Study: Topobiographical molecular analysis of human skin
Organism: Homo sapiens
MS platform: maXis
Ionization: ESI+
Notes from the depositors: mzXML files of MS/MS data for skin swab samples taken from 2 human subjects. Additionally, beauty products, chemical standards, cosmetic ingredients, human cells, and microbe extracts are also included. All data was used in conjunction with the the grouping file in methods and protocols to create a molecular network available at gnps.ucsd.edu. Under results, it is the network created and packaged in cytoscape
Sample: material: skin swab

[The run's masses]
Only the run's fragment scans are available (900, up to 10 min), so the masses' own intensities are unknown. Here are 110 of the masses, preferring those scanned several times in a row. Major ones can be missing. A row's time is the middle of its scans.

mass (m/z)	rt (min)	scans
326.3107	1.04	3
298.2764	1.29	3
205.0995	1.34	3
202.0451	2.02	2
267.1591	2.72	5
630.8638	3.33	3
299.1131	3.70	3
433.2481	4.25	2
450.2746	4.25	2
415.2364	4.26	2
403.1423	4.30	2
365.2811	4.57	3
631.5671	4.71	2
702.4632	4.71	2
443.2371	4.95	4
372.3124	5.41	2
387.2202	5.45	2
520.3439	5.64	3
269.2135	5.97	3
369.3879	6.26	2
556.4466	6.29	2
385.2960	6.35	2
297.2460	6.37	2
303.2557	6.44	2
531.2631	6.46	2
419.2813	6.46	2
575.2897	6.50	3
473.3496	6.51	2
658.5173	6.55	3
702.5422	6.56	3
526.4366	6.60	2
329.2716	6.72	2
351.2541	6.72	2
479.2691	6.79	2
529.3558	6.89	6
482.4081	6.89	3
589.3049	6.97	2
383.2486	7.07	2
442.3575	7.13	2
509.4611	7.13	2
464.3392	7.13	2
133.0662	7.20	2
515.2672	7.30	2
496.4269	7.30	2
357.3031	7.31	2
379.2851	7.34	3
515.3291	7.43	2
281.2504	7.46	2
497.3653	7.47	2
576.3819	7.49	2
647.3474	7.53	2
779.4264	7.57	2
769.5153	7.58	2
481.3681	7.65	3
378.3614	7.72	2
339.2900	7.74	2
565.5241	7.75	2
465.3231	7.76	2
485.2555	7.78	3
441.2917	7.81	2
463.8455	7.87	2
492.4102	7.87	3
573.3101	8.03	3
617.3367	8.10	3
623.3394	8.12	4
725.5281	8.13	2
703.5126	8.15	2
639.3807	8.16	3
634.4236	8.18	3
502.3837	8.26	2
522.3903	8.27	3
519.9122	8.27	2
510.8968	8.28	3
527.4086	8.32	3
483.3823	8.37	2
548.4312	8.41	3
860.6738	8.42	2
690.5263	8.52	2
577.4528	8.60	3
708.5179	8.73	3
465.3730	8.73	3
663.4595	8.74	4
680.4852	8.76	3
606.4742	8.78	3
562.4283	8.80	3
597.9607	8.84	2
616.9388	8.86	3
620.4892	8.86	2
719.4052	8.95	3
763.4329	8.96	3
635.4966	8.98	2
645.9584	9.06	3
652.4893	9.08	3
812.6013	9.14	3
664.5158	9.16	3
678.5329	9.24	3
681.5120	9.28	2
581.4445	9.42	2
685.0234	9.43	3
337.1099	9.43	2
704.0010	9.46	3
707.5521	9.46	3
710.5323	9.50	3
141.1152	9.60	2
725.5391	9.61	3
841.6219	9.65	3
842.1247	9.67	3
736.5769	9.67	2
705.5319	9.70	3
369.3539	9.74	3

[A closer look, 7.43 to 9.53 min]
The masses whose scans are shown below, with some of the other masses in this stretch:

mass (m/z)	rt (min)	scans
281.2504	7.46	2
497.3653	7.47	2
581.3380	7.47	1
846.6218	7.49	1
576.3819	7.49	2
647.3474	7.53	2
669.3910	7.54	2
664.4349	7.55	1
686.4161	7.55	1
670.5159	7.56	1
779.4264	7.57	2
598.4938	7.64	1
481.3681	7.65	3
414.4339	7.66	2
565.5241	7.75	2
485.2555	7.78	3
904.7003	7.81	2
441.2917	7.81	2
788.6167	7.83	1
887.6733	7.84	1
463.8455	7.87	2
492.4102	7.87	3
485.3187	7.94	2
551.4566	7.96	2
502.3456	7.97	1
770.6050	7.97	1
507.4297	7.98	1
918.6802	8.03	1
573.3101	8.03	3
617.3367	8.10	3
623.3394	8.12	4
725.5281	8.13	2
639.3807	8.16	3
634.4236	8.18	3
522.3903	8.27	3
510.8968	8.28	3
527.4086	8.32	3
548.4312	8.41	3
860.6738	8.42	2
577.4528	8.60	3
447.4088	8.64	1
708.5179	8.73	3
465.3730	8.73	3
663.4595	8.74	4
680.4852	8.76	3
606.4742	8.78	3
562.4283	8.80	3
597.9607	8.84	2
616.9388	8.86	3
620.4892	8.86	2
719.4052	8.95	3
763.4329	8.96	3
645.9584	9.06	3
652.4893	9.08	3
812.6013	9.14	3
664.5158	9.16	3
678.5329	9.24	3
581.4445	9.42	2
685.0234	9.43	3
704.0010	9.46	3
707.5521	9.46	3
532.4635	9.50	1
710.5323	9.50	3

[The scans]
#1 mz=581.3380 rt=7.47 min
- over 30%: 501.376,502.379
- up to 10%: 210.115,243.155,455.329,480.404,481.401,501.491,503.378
[M+Na]+ of C26H54O10S; a weak lead is CCCCCCCCCCCCCCOCCOCCOCCOCCOCCOCCOS(=O)(=O)O or something close to it. A better scan would help confirm this. Estimated probability 0.50.
Peaks:
- 501.376 = C26H54NaO7+ (loss of SO3)
- 455.329 = C24H48NaO6+

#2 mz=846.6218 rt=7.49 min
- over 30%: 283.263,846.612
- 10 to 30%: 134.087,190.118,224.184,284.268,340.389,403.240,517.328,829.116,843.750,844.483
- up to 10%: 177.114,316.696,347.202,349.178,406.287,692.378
Ion formula probably C46H89NO10P+. A better scan would help confirm this. Estimated probability 0.74.
Peaks:
- 846.612 = precursor
- 517.328 = C27H50O7P+
- 340.389 = C23H50N+
- 283.263 = C18H35O2+

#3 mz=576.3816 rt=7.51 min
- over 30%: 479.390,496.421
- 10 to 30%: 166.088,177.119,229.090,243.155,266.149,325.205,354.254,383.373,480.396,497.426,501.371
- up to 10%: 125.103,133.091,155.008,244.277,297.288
Comes out with scan 1, and the two masses fit one molecule, C26H54O10S, as [M+Na]+ there and [M+NH4]+ here. The ion is then C26H58NO10S+.

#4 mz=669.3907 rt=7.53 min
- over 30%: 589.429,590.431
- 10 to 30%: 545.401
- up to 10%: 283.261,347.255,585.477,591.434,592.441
[M+Na]+ of C30H62O12S; a weak lead is CCCCCCCCCCCCCCOCCOCCOCCOCCOCCOCCOCCOCCOS(=O)(=O)O or something close to it. Estimated probability 0.56.
Peaks:
- 589.429 = C30H62NaO9+ (loss of SO3)
- 545.401 = C28H58NaO8+
- 283.261 = C18H35O2+

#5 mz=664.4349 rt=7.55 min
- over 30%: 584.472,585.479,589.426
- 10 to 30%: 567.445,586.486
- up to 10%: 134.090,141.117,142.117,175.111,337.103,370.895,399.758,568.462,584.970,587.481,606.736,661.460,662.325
Comes out with scan 4, and together they fit one molecule, C30H62O12S, as [M+Na]+ there and [M+NH4]+ here. The ion is then C30H66NO12S+.

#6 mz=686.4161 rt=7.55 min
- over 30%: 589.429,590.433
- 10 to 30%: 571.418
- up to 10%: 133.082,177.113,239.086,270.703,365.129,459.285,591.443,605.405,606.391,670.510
Ion formula probably C30H65NNaO12S+. This ion alone may not settle the call. Estimated probability 0.51.
Peaks:
- 589.429 = C30H62NaO9+ (loss of H3NO3S)
- 177.113 = C8H17O4+

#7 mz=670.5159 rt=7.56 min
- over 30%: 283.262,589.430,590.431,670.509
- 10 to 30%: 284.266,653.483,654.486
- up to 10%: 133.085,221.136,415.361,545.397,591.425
Ion formula probably C34H72NO11+. A better scan would help confirm this. Estimated probability 0.73.
Ranked candidates for C34H68O11 [M+NH4]+:
- 0.43 CCCCCCCCCCCCCCCC(=O)OCCOCCOCCOCCOCCOCCOCCOCCOCCO
- 0.57 not listed
Peaks:
- 670.509 = precursor
- 653.483 = C34H69O11+ (loss of NH3)
- 589.430 = C32H61O9+
- 283.262 = C18H35O2+
- 221.136 = C10H21O5+
- 133.085 = C6H13O3+

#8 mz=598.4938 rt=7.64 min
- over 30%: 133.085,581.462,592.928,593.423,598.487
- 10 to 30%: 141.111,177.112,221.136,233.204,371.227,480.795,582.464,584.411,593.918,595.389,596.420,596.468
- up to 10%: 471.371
Ion formula probably C31H68NO9+. A better scan would help confirm this.

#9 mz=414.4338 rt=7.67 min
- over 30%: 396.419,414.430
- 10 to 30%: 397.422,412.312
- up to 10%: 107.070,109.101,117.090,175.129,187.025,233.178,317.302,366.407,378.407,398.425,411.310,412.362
Ion formula probably C26H56NO2+. A better scan would help confirm this. Estimated probability 0.69.
Peaks:
- 414.430 = precursor
- 396.419 = C26H54NO+ (loss of H2O)
- 378.407 = C26H52N+ (loss of 2 H2O)
- 366.407 = C25H52N+ (loss of CH4O2)
- 117.090 = C6H13O2+
- 109.101 = C8H13+

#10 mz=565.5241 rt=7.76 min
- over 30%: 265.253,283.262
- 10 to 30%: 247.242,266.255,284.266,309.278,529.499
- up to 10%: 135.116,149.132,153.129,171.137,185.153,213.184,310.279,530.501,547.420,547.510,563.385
Ion formula probably C36H69O4+. A better scan would help confirm this. Estimated probability 0.88.
Peaks:
- 547.510 = C36H67O3+ (loss of H2O)
- 529.499 = C36H65O2+ (loss of 2 H2O)
- 309.278 = C20H37O2+
- 283.262 = C18H35O2+
- 265.253 = C18H33O+
- 247.242 = C18H31+
- 213.184 = C13H25O2+
- 185.153 = C11H21O2+
- 171.137 = C10H19O2+
- 149.132 = C11H17+
- 135.116 = C10H15+

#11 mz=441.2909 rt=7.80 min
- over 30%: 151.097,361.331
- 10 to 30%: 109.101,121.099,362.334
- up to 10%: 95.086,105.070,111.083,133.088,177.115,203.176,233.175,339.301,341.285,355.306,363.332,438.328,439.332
C21H45O7S+; most likely C21H44O7S as [M+H]+. No structure assigned. Estimated probability 0.82. Class: Organic sulfuric acids and derivatives. A better scan would help confirm this.
Ranked candidates for C21H44O7S [M+H]+:
- 0.50 2-[2-(2-pentadecoxyethoxy)ethoxy]ethyl hydrogen sulfate, CCCCCCCCCCCCCCCOCCOCCOCCOS(=O)(=O)O
- 0.50 not listed
Peaks:
- 361.331 = C21H45O4+ (loss of SO3)
- 233.175 = C12H25O4+
- 203.176 = C15H23+
- 151.097 = C6H15O4+
- 121.099 = C9H13+
- 109.101 = C8H13+
- 105.070 = C8H9+
- 95.086 = C7H11+

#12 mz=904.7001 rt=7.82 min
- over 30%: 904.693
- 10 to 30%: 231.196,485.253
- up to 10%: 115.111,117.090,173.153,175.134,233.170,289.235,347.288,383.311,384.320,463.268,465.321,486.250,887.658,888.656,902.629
Ion formula probably C46H98NO15+. This ion alone may not settle the call. Estimated probability 0.53.
Peaks:
- 904.693 = precursor
- 888.656 = C45H94NO15+ (loss of CH4)
- 887.658 = C46H95O15+ (loss of NH3)
- 465.321 = C27H45O6+
- 463.268 = C26H39O7+
- 383.311 = C23H43O4+
- 289.235 = C16H33O4+
- 231.196 = C13H27O3+
- 173.153 = C10H21O2+
- 117.090 = C6H13O2+
- 115.111 = C7H15O+

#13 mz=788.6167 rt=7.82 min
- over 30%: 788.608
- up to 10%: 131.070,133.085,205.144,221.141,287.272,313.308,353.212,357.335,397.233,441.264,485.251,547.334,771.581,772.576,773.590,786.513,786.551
Ion formula probably C40H86NO13+. A better scan would help confirm this. Estimated probability 0.62.
Peaks:
- 788.608 = precursor
- 772.576 = C39H82NO13+ (loss of CH4)
- 771.581 = C40H83O13+ (loss of NH3)
- 547.334 = C24H51O13+
- 397.233 = C25H33O4+
- 357.335 = C22H45O3+
- 313.308 = C20H41O2+
- 287.272 = C21H35+
- 133.085 = C6H13O3+
- 131.070 = C6H11O3+

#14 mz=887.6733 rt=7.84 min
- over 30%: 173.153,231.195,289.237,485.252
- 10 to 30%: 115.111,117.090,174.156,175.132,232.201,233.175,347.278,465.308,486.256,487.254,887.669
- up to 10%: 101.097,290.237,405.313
Ion formula probably C46H95O15+. Estimated probability 0.73. Class: Organooxygen compounds.
Ranked candidates for C46H94O15 [M+H]+:
- 0.32 CCCCOCC(C)OCC(C)OCC(C)OCC(C)OCC(C)OCC(C)OCC(C)OCC(C)OCC(C)OCC(C)OCC(C)OCC(C)OCC(C)OCC(C)O
- 0.27 CCCCOC(C)COC(C)COC(C)COC(C)COC(C)COC(C)COC(C)COC(C)COC(C)COC(C)COC(C)COC(C)COC(C)COC(C)CO
- 0.41 not listed
Peaks:
- 887.669 = precursor
- 405.313 = C29H41O+
- 347.278 = C19H39O5+
- 289.237 = C16H33O4+
- 233.175 = C12H25O4+
- 231.195 = C13H27O3+
- 175.132 = C9H19O3+
- 173.153 = C10H21O2+
- 117.090 = C6H13O2+
- 115.111 = C7H15O+
- 101.097 = C6H13O+

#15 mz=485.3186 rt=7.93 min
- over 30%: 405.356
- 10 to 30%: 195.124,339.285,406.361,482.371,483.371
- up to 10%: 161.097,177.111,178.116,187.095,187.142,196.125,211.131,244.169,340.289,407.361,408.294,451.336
C23H49O8S+; most likely C23H48O8S as [M+H]+. No structure assigned. A better scan would help confirm this. Estimated probability 0.76.
Peaks:
- 405.356 = C23H49O5+ (loss of SO3)
- 339.285 = C21H39O3+
- 211.131 = C12H19O3+
- 187.095 = C9H15O4+
- 177.111 = C8H17O4+
- 161.097 = C11H13O+

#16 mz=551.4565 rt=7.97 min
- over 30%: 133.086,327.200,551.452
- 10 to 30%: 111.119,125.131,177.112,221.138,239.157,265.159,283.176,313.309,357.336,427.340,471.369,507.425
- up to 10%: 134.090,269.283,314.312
Ion formula probably C30H63O8+. A better scan would help confirm this. Estimated probability 0.68.
Ranked candidates for C30H62O8 [M+H]+:
- 0.23 CCCCCCCCCCCCCCCCOCCOCCOCCOCCOCCOCCOCCO
- 0.05 CCCCCCCCC(CCCCCC)COCCOCCOCCOCCOCCOCCOCCO
- 0.03 CC(C)(C)OCCCCCCCCCCCCCCOCCOCCOCCOCCOCCOCCO
- 0.69 not listed
Peaks:
- 551.452 = precursor
- 507.425 = C28H59O7+ (loss of C2H4O)
- 471.369 = C27H51O6+
- 357.336 = C22H45O3+
- 327.200 = C14H31O8+
- 313.309 = C20H41O2+
- 283.176 = C12H27O7+
- 269.283 = C18H37O+
- 125.131 = C9H17+

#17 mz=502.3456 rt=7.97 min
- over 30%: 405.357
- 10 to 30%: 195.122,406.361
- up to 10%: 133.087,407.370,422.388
Appears at about the same time as scan 15, and together they fit one molecule, C23H48O8S, as [M+H]+ there and [M+NH4]+ here. [M+NH4]+ of C23H48O8S; a weak lead is CCCCCCCCCCCCCCCOCCOCCOCCOCCOS(=O)(=O)O or something close to it. Estimated probability 0.51.
Peaks:
- 405.357 = C23H49O5+ (loss of H3NO3S)
- 195.122 = C8H19O5+

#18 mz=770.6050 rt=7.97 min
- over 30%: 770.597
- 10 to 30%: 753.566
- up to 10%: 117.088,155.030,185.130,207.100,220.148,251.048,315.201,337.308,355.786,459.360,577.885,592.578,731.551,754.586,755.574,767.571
Ion formula probably C40H84NO12+. A better scan would help confirm this.

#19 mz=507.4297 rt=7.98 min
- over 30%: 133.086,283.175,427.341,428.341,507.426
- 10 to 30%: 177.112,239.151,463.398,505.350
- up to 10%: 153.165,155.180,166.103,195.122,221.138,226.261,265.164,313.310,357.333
Ion formula probably C28H59O7+. Estimated probability 0.56.
Ranked candidates for C28H58O7 [M+H]+:
- 0.37 CCCCCCCCCCCCCCCCOCCOCCOCCOCCOCCOCCO
- 0.63 not listed
Peaks:
- 507.426 = precursor
- 463.398 = C26H55O6+ (loss of C2H4O)
- 427.341 = C25H47O5+
- 357.333 = C22H45O3+
- 313.310 = C20H41O2+
- 283.175 = C12H27O7+
- 265.164 = C12H25O6+
- 195.122 = C8H19O5+
- 155.180 = C11H23+

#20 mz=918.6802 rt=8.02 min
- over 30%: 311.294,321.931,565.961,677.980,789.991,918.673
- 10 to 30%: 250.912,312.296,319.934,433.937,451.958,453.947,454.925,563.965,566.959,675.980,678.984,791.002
Ion formula probably C46H96NO16+. A better scan would help confirm this. Some main peaks are unassigned, so the spectrum may be mixed.

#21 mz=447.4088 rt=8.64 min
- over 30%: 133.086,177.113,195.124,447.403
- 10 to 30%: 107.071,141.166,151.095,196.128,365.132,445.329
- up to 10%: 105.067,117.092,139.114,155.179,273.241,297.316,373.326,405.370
Ion formula probably C26H55O5+.

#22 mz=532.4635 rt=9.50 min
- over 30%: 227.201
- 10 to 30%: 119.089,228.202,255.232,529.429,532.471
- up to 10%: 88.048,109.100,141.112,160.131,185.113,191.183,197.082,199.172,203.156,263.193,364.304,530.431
Ion formula probably C32H63NNaO3+. This ion alone may not settle the call. Estimated probability 0.70.
Peaks:
- 532.471 = precursor
- 255.232 = C16H31O2+
- 227.201 = C14H27O2+
- 185.113 = C8H18NaO3+
- 160.131 = C8H18NO2+

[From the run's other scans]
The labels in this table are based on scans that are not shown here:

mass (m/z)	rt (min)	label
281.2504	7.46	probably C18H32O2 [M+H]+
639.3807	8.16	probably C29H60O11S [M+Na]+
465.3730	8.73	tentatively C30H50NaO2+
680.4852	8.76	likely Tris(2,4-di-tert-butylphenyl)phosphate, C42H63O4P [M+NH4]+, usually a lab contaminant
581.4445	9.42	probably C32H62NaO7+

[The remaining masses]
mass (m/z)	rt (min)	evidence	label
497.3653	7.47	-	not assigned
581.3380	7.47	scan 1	tentatively CCCCCCCCCCCCCCOCCOCCOCCOCCOCCOCCOS(=O)(=O)O or an isomer, C26H54O10S [M+Na]+, usually a lab contaminant
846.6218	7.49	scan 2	tentatively C46H89NO10P+
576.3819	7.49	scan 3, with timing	probably [M+NH4]+ of the molecule that gives 581.3380 (tentatively CCCCCCCCCCCCCCOCCOCCOCCOCCOCCOCCOS(=O)(=O)O or an isomer), usually a lab contaminant
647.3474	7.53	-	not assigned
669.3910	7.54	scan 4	tentatively CCCCCCCCCCCCCCOCCOCCOCCOCCOCCOCCOCCOCCOS(=O)(=O)O or an isomer, C30H62O12S [M+Na]+, usually a lab contaminant
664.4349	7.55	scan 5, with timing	probably [M+NH4]+ of the molecule that gives 669.3910 (C30H62O12S), usually a lab contaminant
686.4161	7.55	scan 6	tentatively C30H65NNaO12S+
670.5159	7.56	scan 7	tentatively C34H72NO11+
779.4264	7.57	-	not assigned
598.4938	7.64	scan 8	tentatively C31H68NO9+
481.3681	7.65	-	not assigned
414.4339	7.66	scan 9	tentatively C26H56NO2+
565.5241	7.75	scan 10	tentatively C36H69O4+
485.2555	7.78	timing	probably [M+2Na-H]+ of the molecule that gives 441.2917 (C21H44O7S)
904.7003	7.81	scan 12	tentatively C46H98NO15+
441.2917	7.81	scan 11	probably C21H44O7S [M+H]+
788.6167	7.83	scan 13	tentatively C40H86NO13+
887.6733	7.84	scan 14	tentatively C46H95O15+
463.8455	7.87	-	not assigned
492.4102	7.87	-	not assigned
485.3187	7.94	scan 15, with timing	probably [M+H]+ of the molecule that gives 502.3456 (tentatively CCCCCCCCCCCCCCCOCCOCCOCCOCCOS(=O)(=O)O or an isomer), usually a lab contaminant
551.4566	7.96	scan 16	tentatively C30H63O8+
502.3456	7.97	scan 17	tentatively CCCCCCCCCCCCCCCOCCOCCOCCOCCOS(=O)(=O)O or an isomer, C23H48O8S [M+NH4]+, usually a lab contaminant
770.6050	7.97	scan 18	tentatively C40H84NO12+
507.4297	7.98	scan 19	tentatively C28H59O7+
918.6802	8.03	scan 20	tentatively C46H96NO16+ (the spectrum may be mixed)
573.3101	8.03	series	likely an ethoxylated polymer, in a series 44.026 Da apart in neutral mass
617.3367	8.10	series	likely an ethoxylated polymer, in a series 44.026 Da apart in neutral mass
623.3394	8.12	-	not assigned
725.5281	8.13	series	likely an ethoxylated polymer, in a series 44.026 Da apart in neutral mass
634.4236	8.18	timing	probably [M+NH4]+ of the molecule that gives 639.3807 (C29H60O11S)
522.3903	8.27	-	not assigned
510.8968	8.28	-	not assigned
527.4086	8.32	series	likely an ethoxylated polymer, in a series 44.026 Da apart in neutral mass
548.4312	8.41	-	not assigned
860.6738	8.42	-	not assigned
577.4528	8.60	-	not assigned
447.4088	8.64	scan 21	tentatively C26H55O5+
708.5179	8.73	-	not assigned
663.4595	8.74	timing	probably [M+H]+ of the molecule that gives 680.4852 (likely Tris(2,4-di-tert-butylphenyl)phosphate), usually a lab contaminant
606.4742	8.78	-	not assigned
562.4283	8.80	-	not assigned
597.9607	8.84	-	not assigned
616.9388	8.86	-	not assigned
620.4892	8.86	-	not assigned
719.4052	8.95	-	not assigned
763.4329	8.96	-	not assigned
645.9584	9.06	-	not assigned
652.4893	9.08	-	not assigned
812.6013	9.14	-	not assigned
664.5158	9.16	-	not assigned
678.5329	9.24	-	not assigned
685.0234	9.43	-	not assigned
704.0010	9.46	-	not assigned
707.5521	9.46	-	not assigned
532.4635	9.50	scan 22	tentatively C32H63NNaO3+
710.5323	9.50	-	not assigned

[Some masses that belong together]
- At 7.47 min, 2 masses probably come from one molecule, tentatively CCCCCCCCCCCCCCOCCOCCOCCOCCOCCOCCOS(=O)(=O)O or an isomer (C26H54O10S), usually a lab contaminant: 581.3380 [M+Na]+ and 576.3819 [M+NH4]+.
- At 7.54 min, 2 masses probably come from one molecule, tentatively CCCCCCCCCCCCCCOCCOCCOCCOCCOCCOCCOCCOCCOS(=O)(=O)O or an isomer (C30H62O12S), usually a lab contaminant: 669.3910 [M+Na]+ and 664.4349 [M+NH4]+.
- At 7.81 min, 2 masses probably come from one molecule, C21H44O7S: 441.2917 [M+H]+ and 485.2555 [M+2Na-H]+.
- At 7.97 min, 2 masses probably come from one molecule, tentatively CCCCCCCCCCCCCCCOCCOCCOCCOCCOS(=O)(=O)O or an isomer (C23H48O8S), usually a lab contaminant: 502.3456 [M+NH4]+ and 485.3187 [M+H]+.
- At 8.16 min, 2 masses probably come from one molecule, C29H60O11S: 639.3807 [M+Na]+ and 634.4236 [M+NH4]+.
- At 8.76 min, 2 masses probably come from one molecule, likely Tris(2,4-di-tert-butylphenyl)phosphate (C42H63O4P), usually a lab contaminant: 680.4852 [M+NH4]+ and 663.4595 [M+H]+.